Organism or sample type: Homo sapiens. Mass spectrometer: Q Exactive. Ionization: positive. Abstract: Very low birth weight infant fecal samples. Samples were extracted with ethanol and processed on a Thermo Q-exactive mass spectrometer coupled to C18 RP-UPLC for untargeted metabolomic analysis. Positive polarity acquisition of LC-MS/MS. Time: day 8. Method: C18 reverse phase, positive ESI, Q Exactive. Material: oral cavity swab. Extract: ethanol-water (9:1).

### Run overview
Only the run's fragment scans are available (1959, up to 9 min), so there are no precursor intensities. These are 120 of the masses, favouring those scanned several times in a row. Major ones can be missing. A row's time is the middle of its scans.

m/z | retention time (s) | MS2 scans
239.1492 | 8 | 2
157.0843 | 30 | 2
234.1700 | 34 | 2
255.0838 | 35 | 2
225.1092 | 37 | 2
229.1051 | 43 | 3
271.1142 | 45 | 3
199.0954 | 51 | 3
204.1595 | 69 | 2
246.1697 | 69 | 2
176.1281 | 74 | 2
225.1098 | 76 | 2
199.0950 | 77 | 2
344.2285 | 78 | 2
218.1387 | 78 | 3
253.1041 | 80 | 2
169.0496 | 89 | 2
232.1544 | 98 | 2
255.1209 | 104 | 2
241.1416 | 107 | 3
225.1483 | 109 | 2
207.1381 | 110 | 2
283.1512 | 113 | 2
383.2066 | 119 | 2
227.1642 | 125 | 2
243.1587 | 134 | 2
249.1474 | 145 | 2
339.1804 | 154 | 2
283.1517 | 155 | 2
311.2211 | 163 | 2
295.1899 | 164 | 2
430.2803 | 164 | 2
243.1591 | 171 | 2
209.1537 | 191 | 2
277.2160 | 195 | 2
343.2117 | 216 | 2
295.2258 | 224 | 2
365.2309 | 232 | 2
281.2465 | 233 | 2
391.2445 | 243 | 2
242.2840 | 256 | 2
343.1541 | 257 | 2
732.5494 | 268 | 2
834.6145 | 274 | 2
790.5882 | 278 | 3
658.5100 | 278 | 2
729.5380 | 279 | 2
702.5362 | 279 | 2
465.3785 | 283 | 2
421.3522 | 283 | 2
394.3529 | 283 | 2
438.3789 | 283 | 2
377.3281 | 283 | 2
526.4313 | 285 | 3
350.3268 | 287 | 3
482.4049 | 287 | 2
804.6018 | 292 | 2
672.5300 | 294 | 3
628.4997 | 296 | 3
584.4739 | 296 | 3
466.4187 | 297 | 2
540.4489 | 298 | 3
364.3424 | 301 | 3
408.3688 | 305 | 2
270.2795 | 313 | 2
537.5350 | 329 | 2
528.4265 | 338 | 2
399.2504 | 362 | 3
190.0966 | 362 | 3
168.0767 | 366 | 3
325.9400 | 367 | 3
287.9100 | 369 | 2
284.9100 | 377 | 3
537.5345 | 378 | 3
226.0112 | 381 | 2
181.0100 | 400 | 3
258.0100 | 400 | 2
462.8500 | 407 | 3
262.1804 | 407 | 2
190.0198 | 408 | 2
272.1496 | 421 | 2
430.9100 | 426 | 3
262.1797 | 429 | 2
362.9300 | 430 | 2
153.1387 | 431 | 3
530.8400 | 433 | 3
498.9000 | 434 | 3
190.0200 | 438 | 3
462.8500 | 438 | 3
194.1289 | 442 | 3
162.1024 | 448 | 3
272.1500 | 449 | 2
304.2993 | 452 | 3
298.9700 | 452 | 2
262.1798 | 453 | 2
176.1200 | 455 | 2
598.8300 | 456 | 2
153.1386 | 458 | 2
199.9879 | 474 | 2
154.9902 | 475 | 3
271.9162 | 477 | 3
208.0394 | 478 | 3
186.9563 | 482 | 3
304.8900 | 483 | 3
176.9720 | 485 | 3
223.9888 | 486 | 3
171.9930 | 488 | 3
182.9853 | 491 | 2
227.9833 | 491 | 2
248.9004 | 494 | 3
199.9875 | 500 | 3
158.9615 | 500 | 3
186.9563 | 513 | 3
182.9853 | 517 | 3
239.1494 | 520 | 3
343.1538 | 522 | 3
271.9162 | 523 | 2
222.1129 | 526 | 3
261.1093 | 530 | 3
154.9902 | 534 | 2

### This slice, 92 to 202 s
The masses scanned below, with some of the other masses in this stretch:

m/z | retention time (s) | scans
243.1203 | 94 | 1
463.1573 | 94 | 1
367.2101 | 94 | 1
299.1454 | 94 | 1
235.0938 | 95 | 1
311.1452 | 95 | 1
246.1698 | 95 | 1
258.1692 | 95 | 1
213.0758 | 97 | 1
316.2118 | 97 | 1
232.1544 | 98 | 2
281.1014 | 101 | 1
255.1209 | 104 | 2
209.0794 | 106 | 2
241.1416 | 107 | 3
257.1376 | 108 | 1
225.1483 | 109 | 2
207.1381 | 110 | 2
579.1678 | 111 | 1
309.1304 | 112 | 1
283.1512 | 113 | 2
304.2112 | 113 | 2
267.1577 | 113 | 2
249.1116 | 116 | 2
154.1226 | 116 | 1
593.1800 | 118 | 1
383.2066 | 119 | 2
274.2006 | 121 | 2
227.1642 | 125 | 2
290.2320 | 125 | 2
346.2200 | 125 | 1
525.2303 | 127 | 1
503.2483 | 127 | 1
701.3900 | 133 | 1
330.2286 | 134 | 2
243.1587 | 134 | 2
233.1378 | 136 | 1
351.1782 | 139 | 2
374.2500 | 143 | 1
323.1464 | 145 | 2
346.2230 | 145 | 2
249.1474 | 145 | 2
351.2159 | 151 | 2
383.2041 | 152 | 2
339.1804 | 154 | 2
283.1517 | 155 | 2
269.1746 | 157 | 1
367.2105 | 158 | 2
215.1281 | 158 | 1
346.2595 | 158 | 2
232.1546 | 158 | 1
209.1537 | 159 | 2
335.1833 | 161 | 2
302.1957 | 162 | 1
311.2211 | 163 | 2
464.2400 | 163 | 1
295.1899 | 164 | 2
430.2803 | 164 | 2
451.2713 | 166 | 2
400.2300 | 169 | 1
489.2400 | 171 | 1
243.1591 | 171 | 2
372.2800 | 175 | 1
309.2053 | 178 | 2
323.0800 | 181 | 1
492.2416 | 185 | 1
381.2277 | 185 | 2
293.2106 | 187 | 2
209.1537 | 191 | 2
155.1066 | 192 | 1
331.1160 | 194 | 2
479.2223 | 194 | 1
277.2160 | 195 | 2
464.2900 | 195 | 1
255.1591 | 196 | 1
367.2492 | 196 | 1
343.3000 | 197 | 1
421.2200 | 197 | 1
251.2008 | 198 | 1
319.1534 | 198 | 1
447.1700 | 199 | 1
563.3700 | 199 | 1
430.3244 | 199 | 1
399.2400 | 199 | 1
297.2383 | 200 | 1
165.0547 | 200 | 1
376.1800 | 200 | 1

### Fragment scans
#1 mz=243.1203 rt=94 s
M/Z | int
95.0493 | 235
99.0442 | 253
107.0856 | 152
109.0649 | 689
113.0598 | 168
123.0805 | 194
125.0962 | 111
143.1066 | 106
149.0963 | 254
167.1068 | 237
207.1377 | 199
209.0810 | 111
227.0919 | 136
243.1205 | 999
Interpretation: Small ions: 107.0856 C8H11+. Formula: undetermined. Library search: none.

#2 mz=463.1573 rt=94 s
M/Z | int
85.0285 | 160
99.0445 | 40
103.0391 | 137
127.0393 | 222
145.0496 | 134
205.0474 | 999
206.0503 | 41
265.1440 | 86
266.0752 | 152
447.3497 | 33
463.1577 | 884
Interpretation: Tentatively COc1cc(C(O)C(CO)Oc2c(OC)cc(C(O)C(O)CO)cc2OC)ccc1O (C21H28O10, [M+Na]+). A better scan would help confirm this.
Structure candidates for C21H28O10 [M+Na]+, most likely first: COc1cc(C(O)C(CO)Oc2c(OC)cc(C(O)C(O)CO)cc2OC)ccc1O: 55%; other: 45%
Peak assignments: 463.1577: C21H28NaO10+ (precursor); 266.0752: C11H15NaO6+•; 265.1440: C15H21O4+; 205.0474: C9H10NaO4+; 145.0496: C6H9O4+; 127.0393: C6H7O3+; 103.0391: C4H7O3+; 99.0445: C5H7O2+; 85.0285: C4H5O2+

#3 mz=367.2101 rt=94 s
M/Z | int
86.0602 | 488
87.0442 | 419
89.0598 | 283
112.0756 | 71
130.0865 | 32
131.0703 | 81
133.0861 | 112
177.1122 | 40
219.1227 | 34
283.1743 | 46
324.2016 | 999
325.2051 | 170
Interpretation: Small ions: 89.0598 C4H9O2+, 87.0442 C4H7O2+, 86.0602 C4H8NO+. Commonly read as 89.0598 (polyethylene glycol unit), though other structures fit. Formula: undetermined. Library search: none.

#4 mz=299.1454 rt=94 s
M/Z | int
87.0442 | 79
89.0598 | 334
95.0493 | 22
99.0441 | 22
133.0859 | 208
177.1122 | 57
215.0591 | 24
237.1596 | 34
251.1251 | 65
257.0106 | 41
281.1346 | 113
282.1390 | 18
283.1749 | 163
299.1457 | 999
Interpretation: C13H24NaO6+; most likely C13H24O6 as [M+Na]+. No structure assigned. A better scan would help confirm this.
Peak assignments: 299.1457: C13H24NaO6+ (precursor); 281.1346: C13H22NaO5+; 251.1251: C12H20NaO4+; 177.1122: C8H17O4+; 133.0859: C6H13O3+; 99.0441: C5H7O2+; 95.0493: C6H7O+; 89.0598: C4H9O2+; 87.0442: C4H7O2+

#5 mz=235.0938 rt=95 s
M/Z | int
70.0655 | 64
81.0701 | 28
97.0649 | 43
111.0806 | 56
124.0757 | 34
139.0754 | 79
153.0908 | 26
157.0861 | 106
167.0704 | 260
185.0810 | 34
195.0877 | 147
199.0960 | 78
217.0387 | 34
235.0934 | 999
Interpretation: Small ions: 81.0701 C6H9+, 70.0655 C4H8N+. Commonly read as 70.0655 (proline immonium), though other structures fit. Formula: undetermined. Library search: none.

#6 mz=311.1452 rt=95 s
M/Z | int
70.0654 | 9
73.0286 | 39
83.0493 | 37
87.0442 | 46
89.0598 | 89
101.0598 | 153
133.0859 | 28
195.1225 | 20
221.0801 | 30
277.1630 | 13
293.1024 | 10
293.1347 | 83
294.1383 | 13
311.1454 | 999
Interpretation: Tentative composition C14H24NaO6+. A better scan would help confirm this.
Peak assignments: 311.1454: C14H24NaO6+ (precursor); 293.1347: C14H22NaO5+; 195.1225: C8H19O5+; 133.0859: C6H13O3+; 101.0598: C5H9O2+; 89.0598: C4H9O2+; 87.0442: C4H7O2+; 83.0493: C5H7O+; 73.0286: C3H5O2+

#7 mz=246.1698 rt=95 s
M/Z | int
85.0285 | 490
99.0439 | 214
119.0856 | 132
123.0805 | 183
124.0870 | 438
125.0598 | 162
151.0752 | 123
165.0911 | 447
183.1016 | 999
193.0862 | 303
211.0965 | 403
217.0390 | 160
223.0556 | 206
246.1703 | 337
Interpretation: C12H24NO4+; most likely C12H20O4 as [M+NH4]+. No structure assigned.
Peak assignments: 246.1703: C12H24NO4+ (precursor); 183.1016: C10H15O3+; 165.0911: C10H13O2+; 151.0752: C9H11O2+; 125.0598: C7H9O2+; 123.0805: C8H11O+; 119.0856: C9H11+; 99.0439: C5H7O2+; 85.0285: C4H5O2+

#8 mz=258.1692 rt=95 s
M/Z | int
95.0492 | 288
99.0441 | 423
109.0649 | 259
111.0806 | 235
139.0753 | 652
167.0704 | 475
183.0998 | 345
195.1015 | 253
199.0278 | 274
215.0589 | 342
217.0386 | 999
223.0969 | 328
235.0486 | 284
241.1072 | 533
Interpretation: The ion is C13H24NO4+.
Peak assignments: 195.1015: C11H15O3+; 139.0753: C8H11O2+; 111.0806: C7H11O+; 109.0649: C7H9O+; 99.0441: C5H7O2+; 95.0492: C6H7O+

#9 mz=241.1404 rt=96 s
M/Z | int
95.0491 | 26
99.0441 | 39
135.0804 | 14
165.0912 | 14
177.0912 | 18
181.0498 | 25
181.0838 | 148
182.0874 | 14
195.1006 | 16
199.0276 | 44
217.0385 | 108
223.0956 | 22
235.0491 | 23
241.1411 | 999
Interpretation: Tentative composition C11H22NaO4+. This ion alone may not settle the call.

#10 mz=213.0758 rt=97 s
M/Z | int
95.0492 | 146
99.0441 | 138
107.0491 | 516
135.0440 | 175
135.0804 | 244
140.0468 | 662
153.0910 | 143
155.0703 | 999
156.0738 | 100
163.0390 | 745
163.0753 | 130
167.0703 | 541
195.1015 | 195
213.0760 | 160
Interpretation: Tentatively Danielone, COc1cc(C(=O)CO)cc(OC)c1O (C10H12O5, [M+H]+).
Structure candidates for C10H12O5 [M+H]+, most likely first: Danielone, COc1cc(C(=O)CO)cc(OC)c1O: 67%; other: 33%
Peak assignments: 213.0760: C10H13O5+ (precursor); 167.0703: C9H11O3+; 163.0390: C9H7O3+; 155.0703: C8H11O3+; 140.0468: C7H8O3+•; 135.0804: C9H11O+; 135.0440: C8H7O2+; 107.0491: C7H7O+; 99.0441: C5H7O2+; 95.0492: C6H7O+

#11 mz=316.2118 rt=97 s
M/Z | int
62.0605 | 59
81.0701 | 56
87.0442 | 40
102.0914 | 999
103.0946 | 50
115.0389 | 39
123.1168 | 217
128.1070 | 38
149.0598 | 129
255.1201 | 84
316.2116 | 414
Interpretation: C16H30NO5+; most likely C16H29NO5 as [M+H]+. No structure assigned.
Structure candidates for C16H29NO5 [M+H]+, most likely first: COC(=O)CCC(=O)OCCN1C(C)(C)CC(O)CC1(C)C: 11%; CC1(C)CC(OC(=O)CCCC(=O)O)CC(C)(C)N1CCO (in silico): 3%; COC(=O)CCC(=O)OC1CC(C)(C)N(CCO)C(C)(C)C1 (in silico): 3%; other: 83%
Peak assignments: 316.2116: C16H30NO5+ (precursor); 149.0598: C9H9O2+; 123.1168: C9H15+; 102.0914: C5H12NO+; 87.0442: C4H7O2+; 81.0701: C6H9+; 62.0605: C2H8NO+

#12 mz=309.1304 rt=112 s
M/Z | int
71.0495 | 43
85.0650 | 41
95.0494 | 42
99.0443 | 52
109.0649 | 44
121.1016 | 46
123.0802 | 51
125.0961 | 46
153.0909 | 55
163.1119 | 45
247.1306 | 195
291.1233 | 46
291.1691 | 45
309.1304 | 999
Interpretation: C14H22NaO6+; most likely C14H22O6 as [M+Na]+. No structure assigned.
Peak assignments: 309.1304: C14H22NaO6+ (precursor); 247.1306: C13H20NaO3+; 163.1119: C11H15O+; 153.0909: C9H13O2+; 125.0961: C8H13O+; 123.0802: C8H11O+; 121.1016: C9H13+; 109.0649: C7H9O+; 99.0443: C5H7O2+; 95.0494: C6H7O+; 85.0650: C5H9O+; 71.0495: C4H7O+

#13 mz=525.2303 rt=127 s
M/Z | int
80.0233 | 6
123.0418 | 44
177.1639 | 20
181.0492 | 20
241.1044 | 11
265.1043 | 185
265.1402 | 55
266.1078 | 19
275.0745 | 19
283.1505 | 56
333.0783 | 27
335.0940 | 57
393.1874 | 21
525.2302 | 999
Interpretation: C24H38NaO11+; most likely C24H38O11 as [M+Na]+. No structure assigned.
Structure candidates for C24H38O11 [M+Na]+, most likely first: Eriojaposide A, CC1=CC(=O)CC(C)(C)C1C=CC(C)OC1OC(COC2OCC(O)C(O)C2O)C(O)C(O)C1O: 7%; CC(=O)C=CC1=C(C)CC(OC2OC(COC3OCC(O)(CO)C3O)C(O)C(O)C2O)CC1(C)C: 3%; other: 90%
Peak assignments: 525.2302: C24H38NaO11+ (precursor); 393.1874: C19H30NaO7+; 335.0940: C11H20NaO10+; 333.0783: C11H18NaO10+; 283.1505: C13H24NaO5+; 265.1402: C13H22NaO4+; 265.1043: C12H18NaO5+; 241.1044: C10H18NaO5+; 181.0492: C9H9O4+; 177.1639: C13H21+; 123.0418: C5H8NaO2+

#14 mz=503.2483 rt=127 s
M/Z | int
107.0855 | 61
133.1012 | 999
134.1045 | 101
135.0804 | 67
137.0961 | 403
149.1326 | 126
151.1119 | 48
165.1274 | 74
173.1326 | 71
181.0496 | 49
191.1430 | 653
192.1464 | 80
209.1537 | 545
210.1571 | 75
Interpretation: Elutes with scan 13, and together they fit one molecule, C24H38O11, as [M+Na]+ there and [M+H]+ here. That would make the ion C24H39O11+.
Peak assignments: 209.1537: C13H21O2+; 191.1430: C13H19O+; 181.0496: C9H9O4+; 173.1326: C13H17+; 165.1274: C11H17O+; 151.1119: C10H15O+; 149.1326: C11H17+; 137.0961: C9H13O+; 135.0804: C9H11O+; 133.1012: C10H13+; 107.0855: C8H11+

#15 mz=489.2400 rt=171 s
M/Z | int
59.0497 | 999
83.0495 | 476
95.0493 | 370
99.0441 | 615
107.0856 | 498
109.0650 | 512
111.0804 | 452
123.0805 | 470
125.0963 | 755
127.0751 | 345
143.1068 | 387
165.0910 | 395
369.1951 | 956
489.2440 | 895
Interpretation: Small ions: 107.0856 C8H11+, 59.0497 C3H7O+. Candidate ion formulas, none certain: C29H33N2O5+ 0.26; C26H37N2O5S+ 0.26. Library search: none.

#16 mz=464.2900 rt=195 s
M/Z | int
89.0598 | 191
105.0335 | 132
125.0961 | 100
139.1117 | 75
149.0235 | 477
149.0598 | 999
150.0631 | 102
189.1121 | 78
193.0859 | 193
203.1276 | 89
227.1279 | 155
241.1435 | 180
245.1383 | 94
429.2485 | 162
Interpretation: Small ions: 89.0598 C4H9O2+. Commonly read as 89.0598 (polyethylene glycol unit), though other structures fit. Formula: undetermined. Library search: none.

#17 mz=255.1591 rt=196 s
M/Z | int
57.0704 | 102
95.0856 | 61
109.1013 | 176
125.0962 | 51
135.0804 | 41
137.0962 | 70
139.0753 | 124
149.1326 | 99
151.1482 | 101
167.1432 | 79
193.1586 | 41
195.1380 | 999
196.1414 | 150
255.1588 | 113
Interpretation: C14H23O4+; most likely C14H22O4 as [M+H]+. No structure assigned.
Peak assignments: 255.1588: C14H23O4+ (precursor); 195.1380: C12H19O2+; 193.1586: C13H21O+; 167.1432: C11H19O+; 151.1482: C11H19+; 149.1326: C11H17+; 139.0753: C8H11O2+; 137.0962: C9H13O+; 135.0804: C9H11O+; 125.0962: C8H13O+; 109.1013: C8H13+; 95.0856: C7H11+; 57.0704: C4H9+

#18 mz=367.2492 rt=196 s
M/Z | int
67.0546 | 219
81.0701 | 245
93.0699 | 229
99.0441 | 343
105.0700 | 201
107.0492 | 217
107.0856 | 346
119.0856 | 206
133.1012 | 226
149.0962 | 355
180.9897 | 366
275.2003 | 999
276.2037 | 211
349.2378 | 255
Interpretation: Tentatively the lipid MG 18:4;O (C21H34O5, [M+H]+).
Peak assignments: 349.2378: C21H33O4+; 275.2003: C18H27O2+; 149.0962: C10H13O+; 133.1012: C10H13+; 119.0856: C9H11+; 107.0856: C8H11+; 107.0492: C7H7O+; 105.0700: C8H9+; 99.0441: C5H7O2+; 93.0699: C7H9+; 81.0701: C6H9+; 67.0546: C5H7+

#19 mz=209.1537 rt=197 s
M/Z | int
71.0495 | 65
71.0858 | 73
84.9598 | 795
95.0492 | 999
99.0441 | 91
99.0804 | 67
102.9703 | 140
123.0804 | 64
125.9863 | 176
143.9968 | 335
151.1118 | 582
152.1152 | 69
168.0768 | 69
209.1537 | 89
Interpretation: C13H21O2+; most likely C13H20O2 as [M+H]+. No structure assigned.
Peak assignments: 209.1537: C13H21O2+ (precursor); 151.1118: C10H15O+; 123.0804: C8H11O+; 99.0804: C6H11O+; 99.0441: C5H7O2+; 95.0492: C6H7O+; 71.0858: C5H11+; 71.0495: C4H7O+

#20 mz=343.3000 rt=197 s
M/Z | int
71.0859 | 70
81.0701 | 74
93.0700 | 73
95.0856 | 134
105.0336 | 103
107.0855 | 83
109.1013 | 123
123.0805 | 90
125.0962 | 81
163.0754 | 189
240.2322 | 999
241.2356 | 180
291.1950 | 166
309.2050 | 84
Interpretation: Small ions: 109.1013 C8H13+, 107.0855 C8H11+, 95.0856 C7H11+, 93.0700 C7H9+, 81.0701 C6H9+, 71.0859 C5H11+. Formula: undetermined. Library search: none.

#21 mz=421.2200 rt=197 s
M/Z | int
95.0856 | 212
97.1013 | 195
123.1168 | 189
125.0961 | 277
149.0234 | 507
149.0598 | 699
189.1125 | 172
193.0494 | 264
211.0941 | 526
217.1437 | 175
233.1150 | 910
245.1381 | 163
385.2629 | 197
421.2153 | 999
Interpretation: Small ions: 123.1168 C9H15+, 97.1013 C7H13+, 95.0856 C7H11+. Candidate ion formulas, none certain: C21H34NaO7+ 0.12. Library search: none.

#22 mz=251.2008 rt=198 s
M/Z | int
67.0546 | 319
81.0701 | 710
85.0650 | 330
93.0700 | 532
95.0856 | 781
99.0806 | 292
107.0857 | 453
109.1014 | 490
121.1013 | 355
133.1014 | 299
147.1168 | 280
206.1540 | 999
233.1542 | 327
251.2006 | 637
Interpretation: C16H27O2+; most likely C16H26O2 as [M+H]+. No structure assigned.
Peak assignments: 251.2006: C16H27O2+ (precursor); 147.1168: C11H15+; 133.1014: C10H13+; 121.1013: C9H13+; 109.1014: C8H13+; 107.0857: C8H11+; 99.0806: C6H11O+; 95.0856: C7H11+; 93.0700: C7H9+; 85.0650: C5H9O+; 81.0701: C6H9+; 67.0546: C5H7+

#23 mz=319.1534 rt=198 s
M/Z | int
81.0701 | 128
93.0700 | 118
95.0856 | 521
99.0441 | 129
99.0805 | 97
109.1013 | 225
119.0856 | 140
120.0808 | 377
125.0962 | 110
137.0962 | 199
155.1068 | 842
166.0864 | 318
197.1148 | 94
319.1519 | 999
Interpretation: Small ions: 120.0808 C8H10N+, 119.0856 C9H11+, 109.1013 C8H13+, 95.0856 C7H11+, 93.0700 C7H9+, 81.0701 C6H9+. Commonly read as 120.0808 (phenylalanine immonium), though other structures fit. Formula: undetermined. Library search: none.

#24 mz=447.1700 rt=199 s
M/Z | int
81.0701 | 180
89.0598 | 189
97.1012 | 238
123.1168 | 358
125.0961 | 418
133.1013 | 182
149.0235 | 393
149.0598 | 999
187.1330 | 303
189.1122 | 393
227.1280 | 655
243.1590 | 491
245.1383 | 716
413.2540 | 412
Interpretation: Small ions: 133.1013 C10H13+, 123.1168 C9H15+, 97.1012 C7H13+, 89.0598 C4H9O2+, 81.0701 C6H9+. Commonly read as 89.0598 (polyethylene glycol unit), though other structures fit. Candidate ion formulas, none certain: C16H31O14+ 0.41. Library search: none.

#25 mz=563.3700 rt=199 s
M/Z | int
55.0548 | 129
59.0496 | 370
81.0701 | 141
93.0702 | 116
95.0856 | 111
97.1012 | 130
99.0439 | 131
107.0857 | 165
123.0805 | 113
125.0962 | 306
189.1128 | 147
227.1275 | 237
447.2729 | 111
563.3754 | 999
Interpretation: Small ions: 107.0857 C8H11+, 97.1012 C7H13+, 95.0856 C7H11+, 93.0702 C7H9+, 81.0701 C6H9+, 59.0496 C3H7O+, 55.0548 C4H7+. Candidate ion formulas, none certain: C31H51N2O7+ 0.15; C36H51O5+ 0.10. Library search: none.

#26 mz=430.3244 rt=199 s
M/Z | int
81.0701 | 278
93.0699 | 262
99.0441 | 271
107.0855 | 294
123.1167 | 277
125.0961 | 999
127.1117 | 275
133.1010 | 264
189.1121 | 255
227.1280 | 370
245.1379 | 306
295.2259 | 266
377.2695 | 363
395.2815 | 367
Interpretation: Small ions: 133.1010 C10H13+, 123.1167 C9H15+, 107.0855 C8H11+, 93.0699 C7H9+, 81.0701 C6H9+. Formula: undetermined. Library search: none.

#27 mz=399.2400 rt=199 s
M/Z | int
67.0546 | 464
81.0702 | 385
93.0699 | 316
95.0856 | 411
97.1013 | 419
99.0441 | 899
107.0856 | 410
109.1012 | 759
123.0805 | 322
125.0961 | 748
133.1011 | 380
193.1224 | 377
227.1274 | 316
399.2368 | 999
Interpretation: C21H35O7+; most likely C21H34O7 as [M+H]+. No structure assigned.
Peak assignments: 399.2368: C21H35O7+ (precursor); 227.1274: C12H19O4+; 193.1224: C12H17O2+; 133.1011: C10H13+; 125.0961: C8H13O+; 123.0805: C8H11O+; 109.1012: C8H13+; 107.0856: C8H11+; 99.0441: C5H7O2+; 97.1013: C7H13+; 95.0856: C7H11+; 93.0699: C7H9+; 81.0702: C6H9+; 67.0546: C5H7+

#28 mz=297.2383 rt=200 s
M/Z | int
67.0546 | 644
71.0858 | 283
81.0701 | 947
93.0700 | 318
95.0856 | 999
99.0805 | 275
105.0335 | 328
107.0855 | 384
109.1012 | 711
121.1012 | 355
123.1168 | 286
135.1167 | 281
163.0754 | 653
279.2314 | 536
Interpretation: Small ions: 95.0856 C7H11+, 93.0700 C7H9+, 81.0701 C6H9+, 71.0858 C5H11+, 67.0546 C5H7+. Formula: undetermined. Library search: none.

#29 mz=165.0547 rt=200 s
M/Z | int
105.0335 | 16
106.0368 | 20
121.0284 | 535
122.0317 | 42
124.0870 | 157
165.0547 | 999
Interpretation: Tentative composition C9H9O3+.
Peak assignments: 165.0547: C9H9O3+ (precursor); 121.0284: C7H5O2+

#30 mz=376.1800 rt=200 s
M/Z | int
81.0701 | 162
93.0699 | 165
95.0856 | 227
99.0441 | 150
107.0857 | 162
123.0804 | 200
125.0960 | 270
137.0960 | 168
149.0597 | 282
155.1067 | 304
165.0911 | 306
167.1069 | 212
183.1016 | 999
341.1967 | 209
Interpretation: Small ions: 107.0857 C8H11+, 95.0856 C7H11+, 93.0699 C7H9+, 81.0701 C6H9+. Candidate ion formulas, none certain: C13H30NO11+ 0.08. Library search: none.

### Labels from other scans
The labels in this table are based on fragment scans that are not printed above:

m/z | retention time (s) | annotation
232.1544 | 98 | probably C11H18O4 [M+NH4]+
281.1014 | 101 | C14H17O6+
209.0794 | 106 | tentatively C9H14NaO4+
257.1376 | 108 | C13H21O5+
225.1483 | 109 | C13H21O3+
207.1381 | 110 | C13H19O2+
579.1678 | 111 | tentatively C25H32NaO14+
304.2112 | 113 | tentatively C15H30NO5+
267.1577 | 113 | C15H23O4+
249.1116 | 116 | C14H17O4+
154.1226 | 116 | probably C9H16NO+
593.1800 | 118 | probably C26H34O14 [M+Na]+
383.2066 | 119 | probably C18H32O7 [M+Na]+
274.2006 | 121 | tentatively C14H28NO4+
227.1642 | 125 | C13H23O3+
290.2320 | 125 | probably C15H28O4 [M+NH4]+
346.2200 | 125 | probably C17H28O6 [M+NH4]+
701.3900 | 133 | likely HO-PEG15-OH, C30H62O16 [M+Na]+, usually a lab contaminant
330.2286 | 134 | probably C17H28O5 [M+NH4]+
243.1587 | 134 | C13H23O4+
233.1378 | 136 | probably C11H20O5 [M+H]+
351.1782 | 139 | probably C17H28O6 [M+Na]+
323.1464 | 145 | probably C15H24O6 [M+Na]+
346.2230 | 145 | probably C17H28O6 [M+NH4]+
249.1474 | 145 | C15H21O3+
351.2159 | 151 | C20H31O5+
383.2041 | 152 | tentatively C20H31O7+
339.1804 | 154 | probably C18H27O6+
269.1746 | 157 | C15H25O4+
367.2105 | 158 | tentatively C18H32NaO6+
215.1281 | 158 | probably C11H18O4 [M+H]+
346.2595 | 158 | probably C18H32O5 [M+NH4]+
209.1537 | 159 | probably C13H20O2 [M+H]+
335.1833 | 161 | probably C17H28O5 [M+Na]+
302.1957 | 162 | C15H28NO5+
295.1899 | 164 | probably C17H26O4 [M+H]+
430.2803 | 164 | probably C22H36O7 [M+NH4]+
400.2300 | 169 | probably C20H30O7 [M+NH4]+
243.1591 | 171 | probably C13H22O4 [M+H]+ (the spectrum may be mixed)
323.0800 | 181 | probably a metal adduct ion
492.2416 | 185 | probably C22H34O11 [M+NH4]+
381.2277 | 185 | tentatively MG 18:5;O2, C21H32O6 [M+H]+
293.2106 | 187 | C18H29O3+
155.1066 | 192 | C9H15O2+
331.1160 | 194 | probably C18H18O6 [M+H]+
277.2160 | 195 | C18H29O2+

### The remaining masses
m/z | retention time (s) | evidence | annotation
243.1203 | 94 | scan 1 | unknown
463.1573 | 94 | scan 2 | tentatively COc1cc(C(O)C(CO)Oc2c(OC)cc(C(O)C(O)CO)cc2OC)ccc1O, C21H28O10 [M+Na]+
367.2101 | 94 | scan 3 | unknown
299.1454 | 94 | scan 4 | probably C13H24O6 [M+Na]+
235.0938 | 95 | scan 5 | unknown
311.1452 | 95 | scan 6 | tentatively C14H24NaO6+
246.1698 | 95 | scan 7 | probably C12H20O4 [M+NH4]+
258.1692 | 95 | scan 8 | C13H24NO4+
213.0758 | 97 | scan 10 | tentatively Danielone, C10H12O5 [M+H]+
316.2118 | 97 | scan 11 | probably C16H29NO5 [M+H]+
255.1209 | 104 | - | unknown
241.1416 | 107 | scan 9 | tentatively C11H22NaO4+
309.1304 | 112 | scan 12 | probably C14H22O6 [M+Na]+
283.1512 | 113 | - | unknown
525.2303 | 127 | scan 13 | probably C24H38O11 [M+Na]+
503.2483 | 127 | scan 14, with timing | probably [M+H]+ of the molecule that gives 525.2303 (C24H38O11)
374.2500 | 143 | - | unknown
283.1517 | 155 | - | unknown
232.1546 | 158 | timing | probably [M+NH4]+ of the molecule that gives 215.1281 (C11H18O4)
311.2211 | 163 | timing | probably [M+H-H2O]+ of the molecule that gives 346.2595 (C18H32O5)
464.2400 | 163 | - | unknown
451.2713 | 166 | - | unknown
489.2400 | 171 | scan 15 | unknown
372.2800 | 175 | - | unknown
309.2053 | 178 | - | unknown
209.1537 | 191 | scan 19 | probably C13H20O2 [M+H]+
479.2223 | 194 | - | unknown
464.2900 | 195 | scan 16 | unknown
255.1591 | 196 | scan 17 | probably C14H22O4 [M+H]+
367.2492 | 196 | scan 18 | tentatively MG 18:4;O, C21H34O5 [M+H]+
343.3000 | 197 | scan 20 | unknown
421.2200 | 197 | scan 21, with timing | probably [M+Na]+ of the molecule that gives 399.2400 (C21H34O7)
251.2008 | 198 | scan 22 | probably C16H26O2 [M+H]+
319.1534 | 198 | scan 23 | unknown
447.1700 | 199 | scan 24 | unknown
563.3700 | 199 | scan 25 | unknown
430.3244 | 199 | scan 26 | unknown
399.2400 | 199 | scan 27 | probably C21H34O7 [M+H]+
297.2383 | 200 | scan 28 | unknown
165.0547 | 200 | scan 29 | tentatively C9H9O3+
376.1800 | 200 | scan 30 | unknown

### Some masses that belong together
- At 127 s, 2 masses probably come from one molecule, C24H38O11: 525.2303 [M+Na]+ and 503.2483 [M+H]+.
- At 158 s, 2 masses probably come from one molecule, C11H18O4: 215.1281 [M+H]+ and 232.1546 [M+NH4]+.
- At 158 s, 2 masses probably come from one molecule, C18H32O5: 346.2595 [M+NH4]+ and 311.2211 [M+H-H2O]+.
- At 199 s, 2 masses probably come from one molecule, C21H34O7: 399.2400 [M+H]+ and 421.2200 [M+Na]+.